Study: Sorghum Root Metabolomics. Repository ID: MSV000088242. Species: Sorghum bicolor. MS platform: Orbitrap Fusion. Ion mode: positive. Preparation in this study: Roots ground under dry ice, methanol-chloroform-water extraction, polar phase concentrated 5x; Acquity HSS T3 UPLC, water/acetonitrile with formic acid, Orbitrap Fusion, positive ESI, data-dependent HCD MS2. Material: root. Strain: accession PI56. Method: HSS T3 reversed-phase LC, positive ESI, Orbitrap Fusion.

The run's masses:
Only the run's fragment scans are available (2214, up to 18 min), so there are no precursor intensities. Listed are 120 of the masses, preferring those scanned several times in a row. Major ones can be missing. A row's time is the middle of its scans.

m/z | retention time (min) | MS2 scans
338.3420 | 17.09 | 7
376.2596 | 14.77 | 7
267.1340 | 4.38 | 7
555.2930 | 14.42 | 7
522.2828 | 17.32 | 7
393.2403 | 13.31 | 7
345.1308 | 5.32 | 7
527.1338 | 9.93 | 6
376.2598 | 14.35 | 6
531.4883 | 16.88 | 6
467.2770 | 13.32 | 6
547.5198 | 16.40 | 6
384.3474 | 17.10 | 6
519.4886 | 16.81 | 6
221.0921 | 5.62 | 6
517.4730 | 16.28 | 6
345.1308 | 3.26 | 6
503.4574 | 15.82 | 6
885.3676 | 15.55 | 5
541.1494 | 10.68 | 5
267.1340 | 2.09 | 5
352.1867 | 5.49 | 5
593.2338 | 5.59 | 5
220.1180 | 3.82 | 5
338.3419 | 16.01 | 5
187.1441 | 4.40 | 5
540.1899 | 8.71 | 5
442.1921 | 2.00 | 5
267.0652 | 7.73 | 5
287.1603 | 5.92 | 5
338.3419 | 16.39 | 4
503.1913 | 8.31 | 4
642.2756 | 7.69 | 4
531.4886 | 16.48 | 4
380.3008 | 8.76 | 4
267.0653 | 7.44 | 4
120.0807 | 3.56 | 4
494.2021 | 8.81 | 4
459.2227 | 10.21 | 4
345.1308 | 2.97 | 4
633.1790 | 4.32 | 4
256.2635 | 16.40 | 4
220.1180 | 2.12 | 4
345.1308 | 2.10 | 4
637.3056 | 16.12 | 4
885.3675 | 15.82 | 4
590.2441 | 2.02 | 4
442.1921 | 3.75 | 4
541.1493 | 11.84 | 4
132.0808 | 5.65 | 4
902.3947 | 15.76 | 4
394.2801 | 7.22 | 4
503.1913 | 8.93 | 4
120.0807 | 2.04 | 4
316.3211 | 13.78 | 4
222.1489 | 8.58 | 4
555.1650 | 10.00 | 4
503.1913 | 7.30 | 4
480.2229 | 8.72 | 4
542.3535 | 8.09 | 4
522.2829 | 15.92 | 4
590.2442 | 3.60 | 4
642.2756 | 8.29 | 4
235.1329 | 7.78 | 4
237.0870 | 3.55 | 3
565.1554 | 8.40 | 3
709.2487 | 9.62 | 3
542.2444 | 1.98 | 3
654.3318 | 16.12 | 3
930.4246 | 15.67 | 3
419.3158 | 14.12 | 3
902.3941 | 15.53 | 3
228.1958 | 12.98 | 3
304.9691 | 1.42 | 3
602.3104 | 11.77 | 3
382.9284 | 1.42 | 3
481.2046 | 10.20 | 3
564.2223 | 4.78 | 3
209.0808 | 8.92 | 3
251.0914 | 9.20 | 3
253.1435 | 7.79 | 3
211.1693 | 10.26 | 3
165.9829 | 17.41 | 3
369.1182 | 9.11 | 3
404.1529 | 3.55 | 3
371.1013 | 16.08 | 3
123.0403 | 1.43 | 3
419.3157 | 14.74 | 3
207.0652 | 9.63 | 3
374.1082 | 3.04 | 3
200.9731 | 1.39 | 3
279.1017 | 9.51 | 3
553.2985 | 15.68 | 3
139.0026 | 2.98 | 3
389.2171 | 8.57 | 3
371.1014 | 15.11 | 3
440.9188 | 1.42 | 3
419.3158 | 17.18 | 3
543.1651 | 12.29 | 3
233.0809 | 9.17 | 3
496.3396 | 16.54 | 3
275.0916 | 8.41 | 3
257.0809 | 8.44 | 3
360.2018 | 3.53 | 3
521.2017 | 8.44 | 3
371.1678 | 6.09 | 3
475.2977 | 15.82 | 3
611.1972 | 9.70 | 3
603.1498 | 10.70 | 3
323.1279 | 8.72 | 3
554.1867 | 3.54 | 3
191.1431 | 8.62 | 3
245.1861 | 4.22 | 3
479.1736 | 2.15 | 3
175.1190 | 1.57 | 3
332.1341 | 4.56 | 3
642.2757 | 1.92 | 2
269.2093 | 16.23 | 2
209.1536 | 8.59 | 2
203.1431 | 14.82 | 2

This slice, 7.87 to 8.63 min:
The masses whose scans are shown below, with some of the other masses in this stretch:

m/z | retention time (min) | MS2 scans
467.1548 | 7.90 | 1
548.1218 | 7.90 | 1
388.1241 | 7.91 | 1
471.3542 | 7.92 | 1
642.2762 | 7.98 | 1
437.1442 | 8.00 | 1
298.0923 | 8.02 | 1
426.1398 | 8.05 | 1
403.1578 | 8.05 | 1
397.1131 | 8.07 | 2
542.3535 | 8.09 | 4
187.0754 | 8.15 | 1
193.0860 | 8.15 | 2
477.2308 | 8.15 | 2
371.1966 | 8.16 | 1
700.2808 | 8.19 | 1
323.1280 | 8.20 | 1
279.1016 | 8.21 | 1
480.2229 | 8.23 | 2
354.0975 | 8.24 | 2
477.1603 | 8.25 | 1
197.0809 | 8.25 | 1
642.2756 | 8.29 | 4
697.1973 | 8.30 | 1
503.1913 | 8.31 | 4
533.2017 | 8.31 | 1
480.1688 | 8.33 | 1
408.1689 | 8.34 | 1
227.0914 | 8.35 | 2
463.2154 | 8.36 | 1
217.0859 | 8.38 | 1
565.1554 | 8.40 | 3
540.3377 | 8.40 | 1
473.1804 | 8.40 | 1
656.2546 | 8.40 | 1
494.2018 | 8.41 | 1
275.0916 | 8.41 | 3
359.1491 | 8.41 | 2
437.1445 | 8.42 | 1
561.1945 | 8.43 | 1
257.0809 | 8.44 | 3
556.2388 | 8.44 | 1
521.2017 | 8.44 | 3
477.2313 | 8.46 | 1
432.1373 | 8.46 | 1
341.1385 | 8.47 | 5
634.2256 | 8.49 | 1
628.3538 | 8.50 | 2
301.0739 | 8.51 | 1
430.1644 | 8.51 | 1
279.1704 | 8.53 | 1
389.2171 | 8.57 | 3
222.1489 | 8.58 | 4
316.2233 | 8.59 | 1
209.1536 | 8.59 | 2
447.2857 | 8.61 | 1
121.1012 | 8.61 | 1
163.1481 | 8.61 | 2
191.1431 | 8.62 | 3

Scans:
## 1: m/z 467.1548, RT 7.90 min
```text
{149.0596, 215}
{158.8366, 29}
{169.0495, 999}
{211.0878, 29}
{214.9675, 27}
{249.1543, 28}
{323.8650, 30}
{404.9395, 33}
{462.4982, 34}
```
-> Best ion formula, uncertain: C22H27O11+. Confidence 0.86.
Candidates for C22H26O11 [M+H]+, with the chance of each: COc1cc(O)c(OC2OC(CO)C(O)C(O)C2O)c2c1CCC(c1ccc(O)c(O)c1)O2, p=0.20 | 4-Acetylphenyl 2,3,4,6-Tetra-O-acetyl-glucopyranoside, CC(=O)OCC1OC(Oc2ccc(C(C)=O)cc2)C(OC(C)=O)C(OC(C)=O)C1OC(C)=O, p=0.04 | none of these, p=0.76
Annotated peaks: 169.0495 C8H9O4+ | 149.0596 C9H9O2+

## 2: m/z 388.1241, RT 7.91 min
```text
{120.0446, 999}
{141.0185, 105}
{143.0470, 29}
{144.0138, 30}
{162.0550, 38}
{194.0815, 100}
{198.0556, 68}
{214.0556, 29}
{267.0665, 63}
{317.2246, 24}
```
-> Likely formula C16H21NO10 ([M+H]+, ion C16H22NO10+). Confidence 0.82.
Annotated peaks: 194.0815 C10H12NO3+ loss of C6H10O7 | 141.0185 C6H5O4+ | 120.0446 C7H6NO+

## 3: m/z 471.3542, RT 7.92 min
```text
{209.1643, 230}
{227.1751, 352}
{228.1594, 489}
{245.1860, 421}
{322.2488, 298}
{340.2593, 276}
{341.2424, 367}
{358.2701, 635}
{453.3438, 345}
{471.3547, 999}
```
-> [M+H]+ of C24H46N4O5, probably NCCCCCC(=O)NCCCCCC(=O)NCCCCCC(=O)NCCCCCC(=O)O. Confidence 0.76. Likely class: Fatty Acyls.
Candidates for C24H46N4O5 [M+H]+, with the chance of each: NCCCCCC(=O)NCCCCCC(=O)NCCCCCC(=O)NCCCCCC(=O)O, p=0.76 | none of these, p=0.24
Annotated peaks: 471.3547 precursor | 341.2424 C18H33N2O4+ (*CCCCCC(=O)NCCCCCC(=O)NCCCCCC(=O)O) | 340.2593 C18H34N3O3+ (*C(=O)CCCCCNC(=O)CCCCCNC(=O)CCCCCN) | 322.2488 C18H32N3O2+ loss of C6H15NO3 | 245.1860 C12H25N2O3+ (*NCCCCCC(=O)NCCCCCC(=O)O) | 228.1594 C12H22NO3+ (*CCCCCC(=O)NCCCCCC(=O)O) | 227.1751 C12H23N2O2+ (*C(=O)CCCCCNC(=O)CCCCCN) | 209.1643 C12H21N2O+

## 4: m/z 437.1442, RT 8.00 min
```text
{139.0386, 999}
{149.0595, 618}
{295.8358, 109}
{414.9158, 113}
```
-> Likely formula C21H24O10 ([M+H]+, ion C21H25O10+). Confidence 0.82.
Annotated peaks: 149.0595 C9H9O2+ | 139.0386 C7H7O3+

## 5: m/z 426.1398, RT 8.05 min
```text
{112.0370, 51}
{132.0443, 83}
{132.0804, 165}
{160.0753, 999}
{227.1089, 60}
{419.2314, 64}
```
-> The ion is C19H24NO10+. Confidence 0.97.
Annotated peaks: 160.0753 C10H10NO+ | 132.0804 C9H10N+ | 132.0443 C8H6NO+

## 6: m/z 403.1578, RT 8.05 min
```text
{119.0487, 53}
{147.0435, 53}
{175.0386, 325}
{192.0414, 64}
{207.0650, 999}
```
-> Likely formula C16H28O10 ([M+Na]+, ion C16H28NaO10+). A better scan would help confirm this. Confidence 0.92.
Annotated peaks: 207.0650 C11H11O4+ | 175.0386 C10H7O3+ | 147.0435 C9H7O2+ | 119.0487 C8H7O+

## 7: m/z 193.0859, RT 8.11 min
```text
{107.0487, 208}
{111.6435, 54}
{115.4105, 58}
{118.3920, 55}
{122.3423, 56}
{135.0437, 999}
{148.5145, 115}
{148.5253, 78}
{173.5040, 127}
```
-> The ion is C11H13O3+. Confidence 1.00.
Candidates for C11H12O3 [M+H]+, with the chance of each: Piperonyl acetone, CC(=O)CCc1ccc2c(c1)OCO2, p=0.31 | 2,2-dimethyl-4H-1,3-benzodioxine-6-carbaldehyde, CC1(C)OCc2cc(C=O)ccc2O1, p=0.04 | none of these, p=0.65
Annotated peaks: 135.0437 C8H7O2+ loss of C3H6O | 107.0487 C7H7O+ loss of C4H6O2

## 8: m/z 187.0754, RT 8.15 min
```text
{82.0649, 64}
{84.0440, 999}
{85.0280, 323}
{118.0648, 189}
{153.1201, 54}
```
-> Low-mass fragments fit 118.0648 C8H8N+, 82.0649 C5H8N+.

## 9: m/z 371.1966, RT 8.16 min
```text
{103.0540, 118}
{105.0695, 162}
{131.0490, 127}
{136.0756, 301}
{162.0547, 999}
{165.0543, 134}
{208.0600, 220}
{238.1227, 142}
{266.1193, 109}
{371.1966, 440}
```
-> The ion is C21H27N2O4+. Confidence 0.99.
Annotated peaks: 371.1966 precursor | 238.1227 C16H16NO+ loss of C5H11NO3 | 208.0600 C10H10NO4+ loss of C11H17N | 165.0543 C9H9O3+ | 162.0547 C9H8NO2+ | 136.0756 C8H10NO+ | 131.0490 C9H7O+ | 105.0695 C8H9+ | 103.0540 C8H7+

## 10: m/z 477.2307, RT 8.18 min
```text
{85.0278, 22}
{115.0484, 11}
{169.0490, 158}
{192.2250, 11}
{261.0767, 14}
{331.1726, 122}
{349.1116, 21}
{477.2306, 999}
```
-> Likely formula C20H38O11 ([M+Na]+, ion C20H38NaO11+). Confidence 0.91. Likely class: Fatty Acyls. A better scan would help confirm this.
Candidates for C20H38O11 [M+Na]+, with the chance of each: CC(C)C(CCOC1OC(COC2OC(C)C(O)C(O)C2O)C(O)C(O)C1O)C(C)O, p=0.08 | CCC(CCOC1OC(COC2OC(C)C(O)C(O)C2O)C(O)C(O)C1O)C(C)(C)O (in silico), p=0.03 | none of these, p=0.89
Annotated peaks: 477.2306 precursor | 331.1726 C14H28NaO7+ loss of C6H10O4 | 169.0490 C8H9O4+ | 85.0278 C4H5O2+

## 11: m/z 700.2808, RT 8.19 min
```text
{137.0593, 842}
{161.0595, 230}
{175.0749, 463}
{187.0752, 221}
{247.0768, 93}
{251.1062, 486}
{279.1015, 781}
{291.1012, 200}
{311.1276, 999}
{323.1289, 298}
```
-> The ion is C32H46NO16+. Confidence 1.00. Likely class: 2-arylbenzofuran flavonoids.
Annotated peaks: 323.1289 C23H17NO+• | 311.1276 C19H19O4+ | 291.1012 C19H15O3+ | 279.1015 C18H15O3+ | 251.1062 C17H15O2+ | 187.0752 C12H11O2+ | 175.0749 C11H11O2+ | 161.0595 C10H9O2+ | 137.0593 C8H9O2+

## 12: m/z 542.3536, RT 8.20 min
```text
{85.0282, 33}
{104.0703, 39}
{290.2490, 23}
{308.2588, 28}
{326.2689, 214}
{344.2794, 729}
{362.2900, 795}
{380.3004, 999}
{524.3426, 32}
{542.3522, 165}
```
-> Likely formula C25H51NO11 ([M+H]+, ion C25H52NO11+). Confidence 0.93.
Annotated peaks: 542.3522 precursor | 380.3004 C19H42NO6+ loss of C6H10O5 | 362.2900 C19H40NO5+ loss of C6H12O6 | 344.2794 C19H38NO4+ loss of C6H14O7

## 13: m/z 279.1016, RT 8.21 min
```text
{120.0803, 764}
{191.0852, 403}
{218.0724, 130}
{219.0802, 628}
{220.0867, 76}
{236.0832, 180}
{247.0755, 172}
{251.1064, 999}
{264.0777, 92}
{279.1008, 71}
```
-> Mass differences fit CO to 251.1064, CH4O to 247.0755, C2H4O2 to 219.0802. Low-mass fragments fit 120.0803 C8H10N+. Possible markers: 120.0803 (phenylalanine immonium).

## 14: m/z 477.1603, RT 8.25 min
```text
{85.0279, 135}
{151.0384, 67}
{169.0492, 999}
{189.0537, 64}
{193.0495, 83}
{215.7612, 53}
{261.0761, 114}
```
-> The ion is C20H29O13+. Confidence 0.94. Likely class: Organooxygen compounds.
Annotated peaks: 193.0495 C10H9O4+ | 189.0537 C11H9O3+ | 169.0492 C8H9O4+ | 151.0384 C8H7O3+ | 85.0279 C4H5O2+

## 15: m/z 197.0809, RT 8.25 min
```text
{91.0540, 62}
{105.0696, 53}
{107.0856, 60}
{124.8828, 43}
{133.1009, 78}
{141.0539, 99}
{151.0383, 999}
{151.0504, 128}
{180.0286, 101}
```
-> Tentatively beta-Hydroxypropiovanillone, COc1cc(C(=O)CCO)ccc1O or a related isomer (C10H12O4, [M+H]+). Confidence 0.52.
Candidates for C10H12O4 [M+H]+, with the chance of each: beta-Hydroxypropiovanillone, COc1cc(C(=O)CCO)ccc1O, p=0.39 | Ethyl vanillate, CCOC(=O)c1ccc(O)c(OC)c1, p=0.04 | none of these, p=0.57
Annotated peaks: 151.0383 C8H7O3+ loss of C2H6O | 141.0539 C7H9O3+ loss of C3H4O | 107.0856 C8H11+ loss of C2H2O4 | 105.0696 C8H9+ loss of C2H4O4 | 91.0540 C7H7+ loss of C3H6O4

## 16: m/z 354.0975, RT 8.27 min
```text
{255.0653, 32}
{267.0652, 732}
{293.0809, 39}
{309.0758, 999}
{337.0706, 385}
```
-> The ion is C19H16NO6+. Confidence 0.98.
Annotated peaks: 337.0706 C19H13O6+ loss of NH3 | 309.0758 C18H13O5+ loss of CH3NO | 267.0652 C16H11O4+ loss of C3H5NO2

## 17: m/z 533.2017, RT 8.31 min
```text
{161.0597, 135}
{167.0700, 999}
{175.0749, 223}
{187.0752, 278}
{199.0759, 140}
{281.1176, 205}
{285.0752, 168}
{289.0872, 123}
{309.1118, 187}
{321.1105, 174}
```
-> The ion is C27H33O11+. Confidence 1.00.
Annotated peaks: 321.1105 C20H17O4+ | 309.1118 C19H17O4+ | 285.0752 C16H13O5+ | 187.0752 C12H11O2+ | 175.0749 C11H11O2+ | 167.0700 C9H11O3+ | 161.0597 C10H9O2+

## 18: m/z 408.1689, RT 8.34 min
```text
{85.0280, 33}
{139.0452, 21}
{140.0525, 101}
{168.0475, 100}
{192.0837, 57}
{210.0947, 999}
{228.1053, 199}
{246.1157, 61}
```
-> Likely formula C17H29NO8S ([M+H]+, ion C17H30NO8S+). Confidence 0.92.
Annotated peaks: 246.1157 C11H20NO3S+ loss of C6H10O5 | 228.1053 C11H18NO2S+ loss of C6H12O6 | 210.0947 C11H16NOS+ loss of C6H14O7 | 192.0837 C11H14NS+ | 168.0475 C8H10NOS+ | 140.0525 C7H10NS+

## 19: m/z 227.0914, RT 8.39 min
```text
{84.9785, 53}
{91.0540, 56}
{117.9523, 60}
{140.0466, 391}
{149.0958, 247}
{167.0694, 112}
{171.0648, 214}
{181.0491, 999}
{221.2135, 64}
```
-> Tentatively COc1cc(C(=O)CCO)cc(OC)c1O or a related isomer (C11H14O5, [M+H]+). Confidence 0.52.
Candidates for C11H14O5 [M+H]+, with the chance of each: COc1cc(C(=O)CCO)cc(OC)c1O, p=0.29 | 3-hydroxy-1-(3-hydroxy-4,5-dimethoxyphenyl)propan-1-one, COc1cc(C(=O)CCO)cc(O)c1OC, p=0.04 | none of these, p=0.67
Annotated peaks: 181.0491 C9H9O4+ loss of C2H6O | 171.0648 C8H11O4+ loss of C3H4O | 167.0694 C9H11O3+ loss of C2H4O2 | 149.0958 C10H13O+ loss of CH2O4 | 140.0466 C7H8O3+• | 91.0540 C7H7+ loss of C4H8O5

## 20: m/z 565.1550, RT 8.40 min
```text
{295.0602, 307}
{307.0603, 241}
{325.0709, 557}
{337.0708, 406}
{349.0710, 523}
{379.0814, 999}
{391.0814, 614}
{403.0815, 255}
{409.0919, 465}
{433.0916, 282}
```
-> The ion is C26H29O14+.

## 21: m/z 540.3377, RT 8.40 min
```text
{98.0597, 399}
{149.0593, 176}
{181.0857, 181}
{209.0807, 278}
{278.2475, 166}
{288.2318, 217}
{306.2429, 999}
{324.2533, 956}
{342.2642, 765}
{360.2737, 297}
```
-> Best ion formula, uncertain: C25H50NO11+.

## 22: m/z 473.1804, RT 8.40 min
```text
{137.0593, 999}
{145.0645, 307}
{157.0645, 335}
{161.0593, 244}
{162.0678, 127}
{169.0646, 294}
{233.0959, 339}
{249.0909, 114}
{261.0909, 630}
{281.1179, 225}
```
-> Tentatively COc1cc(C2Oc3ccc(C=CCOC4OC(CO)C(O)C(O)C4O)cc3C2CO)ccc1O or a related isomer (C25H30O10, [M+H-H2O]+). Confidence 0.52. Likely class: 2-arylbenzofuran flavonoids.
Candidates for C25H30O10 [M+H-H2O]+, with the chance of each: COc1cc(C2Oc3ccc(C=CCOC4OC(CO)C(O)C(O)C4O)cc3C2CO)ccc1O, p=0.34 | none of these, p=0.66
Annotated peaks: 261.0909 C18H13O2+ | 249.0909 C17H13O2+ | 233.0959 C17H13O+ | 169.0646 C12H9O+ | 162.0678 C10H10O2+• | 161.0593 C10H9O2+ | 157.0645 C11H9O+ | 145.0645 C10H9O+ | 137.0593 C8H9O2+

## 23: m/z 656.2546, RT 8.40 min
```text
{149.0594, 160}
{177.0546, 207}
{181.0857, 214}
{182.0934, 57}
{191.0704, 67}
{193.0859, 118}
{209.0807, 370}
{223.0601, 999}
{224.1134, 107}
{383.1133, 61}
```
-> Best ion formula, uncertain: C30H42NO15+. Confidence 0.82.
Annotated peaks: 223.0601 C11H11O5+ | 209.0807 C11H13O4+ | 193.0859 C11H13O3+ | 191.0704 C11H11O3+ | 181.0857 C10H13O3+ | 177.0546 C10H9O3+ | 149.0594 C9H9O2+

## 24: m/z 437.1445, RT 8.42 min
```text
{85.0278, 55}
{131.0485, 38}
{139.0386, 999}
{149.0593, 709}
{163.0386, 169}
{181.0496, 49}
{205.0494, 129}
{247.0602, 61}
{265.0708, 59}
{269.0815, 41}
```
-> Tentatively OCC1OC(Oc2cc(O)c3c(c2)OC(c2ccc(O)cc2)C(O)C3)C(O)C(O)C1O or a related isomer (C21H24O10, [M+H]+). Confidence 0.57. Likely class: Flavonoids.
Annotated peaks: 265.0708 C13H13O6+ loss of C8H12O4 | 247.0602 C13H11O5+ loss of C8H14O5 | 205.0494 C11H9O4+ | 181.0496 C9H9O4+ | 163.0386 C9H7O3+ | 149.0593 C9H9O2+ | 139.0386 C7H7O3+ | 85.0278 C4H5O2+

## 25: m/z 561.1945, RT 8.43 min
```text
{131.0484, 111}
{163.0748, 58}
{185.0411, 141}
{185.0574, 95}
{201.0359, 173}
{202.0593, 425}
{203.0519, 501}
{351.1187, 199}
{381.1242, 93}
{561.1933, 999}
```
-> Tentatively COc1cc(C(OC2OC(CO)C(O)C(O)C2O)C(CO)Oc2ccc(C=CCO)cc2OC)ccc1O or a related isomer (C26H34O12, [M+Na]+). Confidence 0.53. Likely class: Organooxygen compounds.
Candidates for C26H34O12 [M+Na]+, with the chance of each: COc1cc(C(OC2OC(CO)C(O)C(O)C2O)C(CO)Oc2ccc(C=CCO)cc2OC)ccc1O, p=0.23 | COc1ccc(C(OC2OC(CO)C(O)C(O)C2O)C(CO)Oc2ccc(C=CCO)cc2OC)cc1O, p=0.10 | Citrusin A, COc1cc(C=CCO)ccc1OC(CO)C(O)c1ccc(OC2OC(CO)C(O)C(O)C2O)c(OC)c1, p=0.06 | COc1cc(C(O)C(COC2OC(CO)C(O)C(O)C2O)Oc2ccc(C=CCO)cc2OC)ccc1O, p=0.05 | none of these, p=0.56
Annotated peaks: 561.1933 precursor | 351.1187 C19H20NaO5+ | 203.0519 C6H12NaO6+ | 202.0593 C10H11NaO3+• | 201.0359 C6H10NaO6+ | 185.0574 C10H10NaO2+ | 185.0411 C6H10NaO5+ | 163.0748 C10H11O2+ | 131.0484 C9H7O+

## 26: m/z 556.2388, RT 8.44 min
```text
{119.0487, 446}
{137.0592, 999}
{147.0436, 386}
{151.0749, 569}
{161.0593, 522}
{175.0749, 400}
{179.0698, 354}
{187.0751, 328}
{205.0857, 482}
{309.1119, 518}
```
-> Comes out with scan 25, and the two masses fit one molecule, C26H34O12, as [M+Na]+ there and [M+NH4]+ here. Tentatively COc1cc(C(OC2OC(CO)C(O)C(O)C2O)C(CO)Oc2ccc(C=CCO)cc2OC)ccc1O or a related isomer (C26H34O12, [M+NH4]+). Confidence 0.53.
Annotated peaks: 205.0857 C12H13O3+ | 187.0751 C12H11O2+ | 179.0698 C10H11O3+ | 175.0749 C11H11O2+ | 161.0593 C10H9O2+ | 151.0749 C9H11O2+ | 147.0436 C9H7O2+ | 137.0592 C8H9O2+ | 119.0487 C8H7O+

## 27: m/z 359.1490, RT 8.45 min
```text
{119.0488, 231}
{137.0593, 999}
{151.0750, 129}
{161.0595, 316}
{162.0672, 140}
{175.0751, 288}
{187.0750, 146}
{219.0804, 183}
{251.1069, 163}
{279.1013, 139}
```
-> [M+H-H2O]+ of C20H24O7; best candidate, uncertain: COc1cc(C(O)C(CO)Oc2ccc(C=CCO)cc2OC)ccc1O. Confidence 0.57.
Candidates for C20H24O7 [M+H-H2O]+, with the chance of each: COc1cc(C(O)C(CO)Oc2ccc(C=CCO)cc2OC)ccc1O, p=0.57 | none of these, p=0.43
Annotated peaks: 279.1013 C18H15O3+ | 251.1069 C17H15O2+ loss of C3H8O4 | 187.0750 C12H11O2+ loss of C8H12O4 | 175.0751 C11H11O2+ loss of C9H12O4 | 162.0672 C10H10O2+• | 161.0595 C10H9O2+ loss of C10H14O4 | 151.0750 C9H11O2+ | 137.0593 C8H9O2+ | 119.0488 C8H7O+

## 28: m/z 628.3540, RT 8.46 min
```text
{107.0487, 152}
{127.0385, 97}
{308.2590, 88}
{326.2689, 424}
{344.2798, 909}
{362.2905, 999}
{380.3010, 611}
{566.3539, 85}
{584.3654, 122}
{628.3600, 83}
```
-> Best ion formula, uncertain: C28H54NO14+.

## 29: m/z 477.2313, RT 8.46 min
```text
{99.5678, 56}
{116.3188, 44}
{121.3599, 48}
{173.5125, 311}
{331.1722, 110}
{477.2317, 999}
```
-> Best ion formula, uncertain: C20H38NaO11+. A better scan would help confirm this.

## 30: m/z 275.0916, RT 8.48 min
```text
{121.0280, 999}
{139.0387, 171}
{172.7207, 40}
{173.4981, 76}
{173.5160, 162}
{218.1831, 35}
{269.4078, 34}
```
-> The ion is C15H15O5+. Confidence 0.96.
Annotated peaks: 139.0387 C7H7O3+ loss of C8H8O2 | 121.0280 C7H5O2+ loss of C8H10O3

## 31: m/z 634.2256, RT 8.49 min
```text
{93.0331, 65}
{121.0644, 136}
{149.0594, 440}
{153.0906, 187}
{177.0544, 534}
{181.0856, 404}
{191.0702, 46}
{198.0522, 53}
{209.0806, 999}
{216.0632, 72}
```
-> Low-mass fragments fit 153.0906 C9H13O2+, 121.0644 C8H9O+, 93.0331 C6H5O+.

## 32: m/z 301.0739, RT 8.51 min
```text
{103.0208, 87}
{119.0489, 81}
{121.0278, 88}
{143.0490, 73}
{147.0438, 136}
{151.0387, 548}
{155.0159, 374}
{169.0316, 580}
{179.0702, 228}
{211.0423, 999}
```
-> The ion is C13H17O6S+. Confidence 0.99.
Annotated peaks: 211.0423 C10H11O3S+ loss of C3H6O3 | 179.0702 C10H11O3+ loss of C3H6O3S | 169.0316 C8H9O2S+ loss of C5H8O4 | 155.0159 C7H7O2S+ loss of C6H10O4 | 151.0387 C8H7O3+ loss of C5H10O3S | 147.0438 C9H7O2+ loss of C4H10O4S | 143.0490 C10H7O+ | 121.0278 C7H5O2+ loss of C6H12O4S | 119.0489 C8H7O+ loss of C5H10O5S | 103.0208 C4H7OS+ loss of C9H10O5

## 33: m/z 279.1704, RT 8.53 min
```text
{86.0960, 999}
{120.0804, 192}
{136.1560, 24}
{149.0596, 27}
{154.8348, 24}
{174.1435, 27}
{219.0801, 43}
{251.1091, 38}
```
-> Tentatively H-Ile-Phe, CCC(C)C(N)C(=O)NC(Cc1ccccc1)C(=O)O or a related isomer (C15H22N2O3, [M+H]+). Confidence 0.64.
Candidates for C15H22N2O3 [M+H]+, with the chance of each: H-Ile-Phe, CCC(C)C(N)C(=O)NC(Cc1ccccc1)C(=O)O, p=0.26 | none of these, p=0.74
Annotated peaks: 120.0804 C8H10N+ loss of C7H13NO3 | 86.0960 C5H12N+ loss of C10H11NO3

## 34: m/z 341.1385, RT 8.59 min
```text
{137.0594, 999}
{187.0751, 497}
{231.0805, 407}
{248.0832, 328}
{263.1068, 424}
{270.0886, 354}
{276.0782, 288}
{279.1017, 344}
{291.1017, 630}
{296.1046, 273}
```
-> Tentatively pinoresinol, COc1cc(C2OCC3C(c4ccc(O)c(OC)c4)OCC23)ccc1O or a related isomer (C20H22O6, [M+H-H2O]+). Confidence 0.68.
Candidates for C20H22O6 [M+H-H2O]+, with the chance of each: pinoresinol, COc1cc(C2OCC3C(c4ccc(O)c(OC)c4)OCC23)ccc1O, p=0.44 | COc1cc(C2c3cc(O)c(OC)cc3CC3C(O)OCC23)ccc1O, p=0.08 | COc1cc(C2c3cc(O)c(OC)cc3C(O)C3COCC23)ccc1O, p=0.07 | none of these, p=0.41
Annotated peaks: 291.1017 C19H15O3+ | 279.1017 C18H15O3+ loss of C2H6O2 | 276.0782 C18H12O3+• | 270.0886 C16H14O4+• | 263.1068 C18H15O2+ loss of C2H6O3 | 248.0832 C17H12O2+• | 231.0805 C17H11O+ | 187.0751 C12H11O2+ loss of C8H10O3 | 137.0594 C8H9O2+

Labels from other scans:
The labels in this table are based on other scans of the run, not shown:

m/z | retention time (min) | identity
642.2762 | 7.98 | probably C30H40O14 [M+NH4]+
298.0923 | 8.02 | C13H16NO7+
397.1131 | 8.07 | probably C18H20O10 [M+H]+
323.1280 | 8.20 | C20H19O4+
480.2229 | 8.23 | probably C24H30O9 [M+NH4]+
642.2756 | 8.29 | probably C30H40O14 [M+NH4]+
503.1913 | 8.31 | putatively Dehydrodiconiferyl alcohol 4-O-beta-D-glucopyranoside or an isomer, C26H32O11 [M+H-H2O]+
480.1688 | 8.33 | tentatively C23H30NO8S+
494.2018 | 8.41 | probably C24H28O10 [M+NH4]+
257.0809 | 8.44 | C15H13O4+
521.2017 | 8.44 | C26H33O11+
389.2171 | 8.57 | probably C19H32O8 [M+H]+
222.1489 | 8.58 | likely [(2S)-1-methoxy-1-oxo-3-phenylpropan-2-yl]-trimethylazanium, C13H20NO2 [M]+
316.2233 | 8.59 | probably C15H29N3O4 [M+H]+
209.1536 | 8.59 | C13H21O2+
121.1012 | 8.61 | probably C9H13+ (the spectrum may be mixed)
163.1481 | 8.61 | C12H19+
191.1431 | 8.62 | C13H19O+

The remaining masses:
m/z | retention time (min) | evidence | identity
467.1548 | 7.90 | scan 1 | tentatively C22H27O11+
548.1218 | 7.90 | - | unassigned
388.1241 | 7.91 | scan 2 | probably C16H21NO10 [M+H]+
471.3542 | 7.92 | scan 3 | likely NCCCCCC(=O)NCCCCCC(=O)NCCCCCC(=O)NCCCCCC(=O)O, C24H46N4O5 [M+H]+, usually a lab contaminant
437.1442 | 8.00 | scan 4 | probably C21H24O10 [M+H]+
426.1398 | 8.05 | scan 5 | C19H24NO10+
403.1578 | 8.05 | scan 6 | probably C16H28O10 [M+Na]+
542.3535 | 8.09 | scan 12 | probably C25H51NO11 [M+H]+
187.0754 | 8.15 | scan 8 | unassigned
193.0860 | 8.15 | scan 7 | C11H13O3+
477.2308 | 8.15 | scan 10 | probably C20H38O11 [M+Na]+
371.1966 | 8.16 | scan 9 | C21H27N2O4+
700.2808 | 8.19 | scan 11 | C32H46NO16+
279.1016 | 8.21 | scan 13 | unassigned
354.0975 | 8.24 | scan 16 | C19H16NO6+
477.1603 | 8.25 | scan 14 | C20H29O13+
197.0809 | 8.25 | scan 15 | tentatively beta-Hydroxypropiovanillone or an isomer, C10H12O4 [M+H]+
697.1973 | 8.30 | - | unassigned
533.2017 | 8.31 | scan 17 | C27H33O11+
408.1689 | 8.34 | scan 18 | probably C17H29NO8S [M+H]+
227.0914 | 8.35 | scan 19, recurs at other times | tentatively COc1cc(C(=O)CCO)cc(OC)c1O or an isomer, C11H14O5 [M+H]+ (perhaps background, or a peak's tail)
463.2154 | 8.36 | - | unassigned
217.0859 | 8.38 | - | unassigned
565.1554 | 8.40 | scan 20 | probably C26H29O14+
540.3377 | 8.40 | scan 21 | tentatively C25H50NO11+
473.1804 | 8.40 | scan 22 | tentatively COc1cc(C2Oc3ccc(C=CCOC4OC(CO)C(O)C(O)C4O)cc3C2CO)ccc1O or an isomer, C25H30O10 [M+H-H2O]+
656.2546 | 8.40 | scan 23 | tentatively C30H42NO15+
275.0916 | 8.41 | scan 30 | C15H15O5+
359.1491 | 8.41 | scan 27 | tentatively COc1cc(C(O)C(CO)Oc2ccc(C=CCO)cc2OC)ccc1O, C20H24O7 [M+H-H2O]+
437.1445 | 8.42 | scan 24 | tentatively OCC1OC(Oc2cc(O)c3c(c2)OC(c2ccc(O)cc2)C(O)C3)C(O)C(O)C1O or an isomer, C21H24O10 [M+H]+
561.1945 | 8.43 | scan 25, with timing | probably [M+Na]+ of the molecule that gives 556.2388 (C26H34O12)
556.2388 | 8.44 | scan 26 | tentatively COc1cc(C(OC2OC(CO)C(O)C(O)C2O)C(CO)Oc2ccc(C=CCO)cc2OC)ccc1O or an isomer, C26H34O12 [M+NH4]+
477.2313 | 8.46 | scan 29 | tentatively C20H38NaO11+
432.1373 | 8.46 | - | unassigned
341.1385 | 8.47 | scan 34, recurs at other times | tentatively pinoresinol or an isomer, C20H22O6 [M+H-H2O]+ (perhaps background, or a peak's tail)
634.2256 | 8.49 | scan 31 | unassigned
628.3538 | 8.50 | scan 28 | tentatively C28H54NO14+
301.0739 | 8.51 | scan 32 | C13H17O6S+
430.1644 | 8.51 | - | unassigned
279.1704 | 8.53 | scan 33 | tentatively H-Ile-Phe or an isomer, C15H22N2O3 [M+H]+
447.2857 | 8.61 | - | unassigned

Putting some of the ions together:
- At 8.44 min, 2 masses probably come from one molecule, tentatively COc1cc(C(OC2OC(CO)C(O)C(O)C2O)C(CO)Oc2ccc(C=CCO)cc2OC)ccc1O or an isomer (C26H34O12): 556.2388 [M+NH4]+ and 561.1945 [M+Na]+.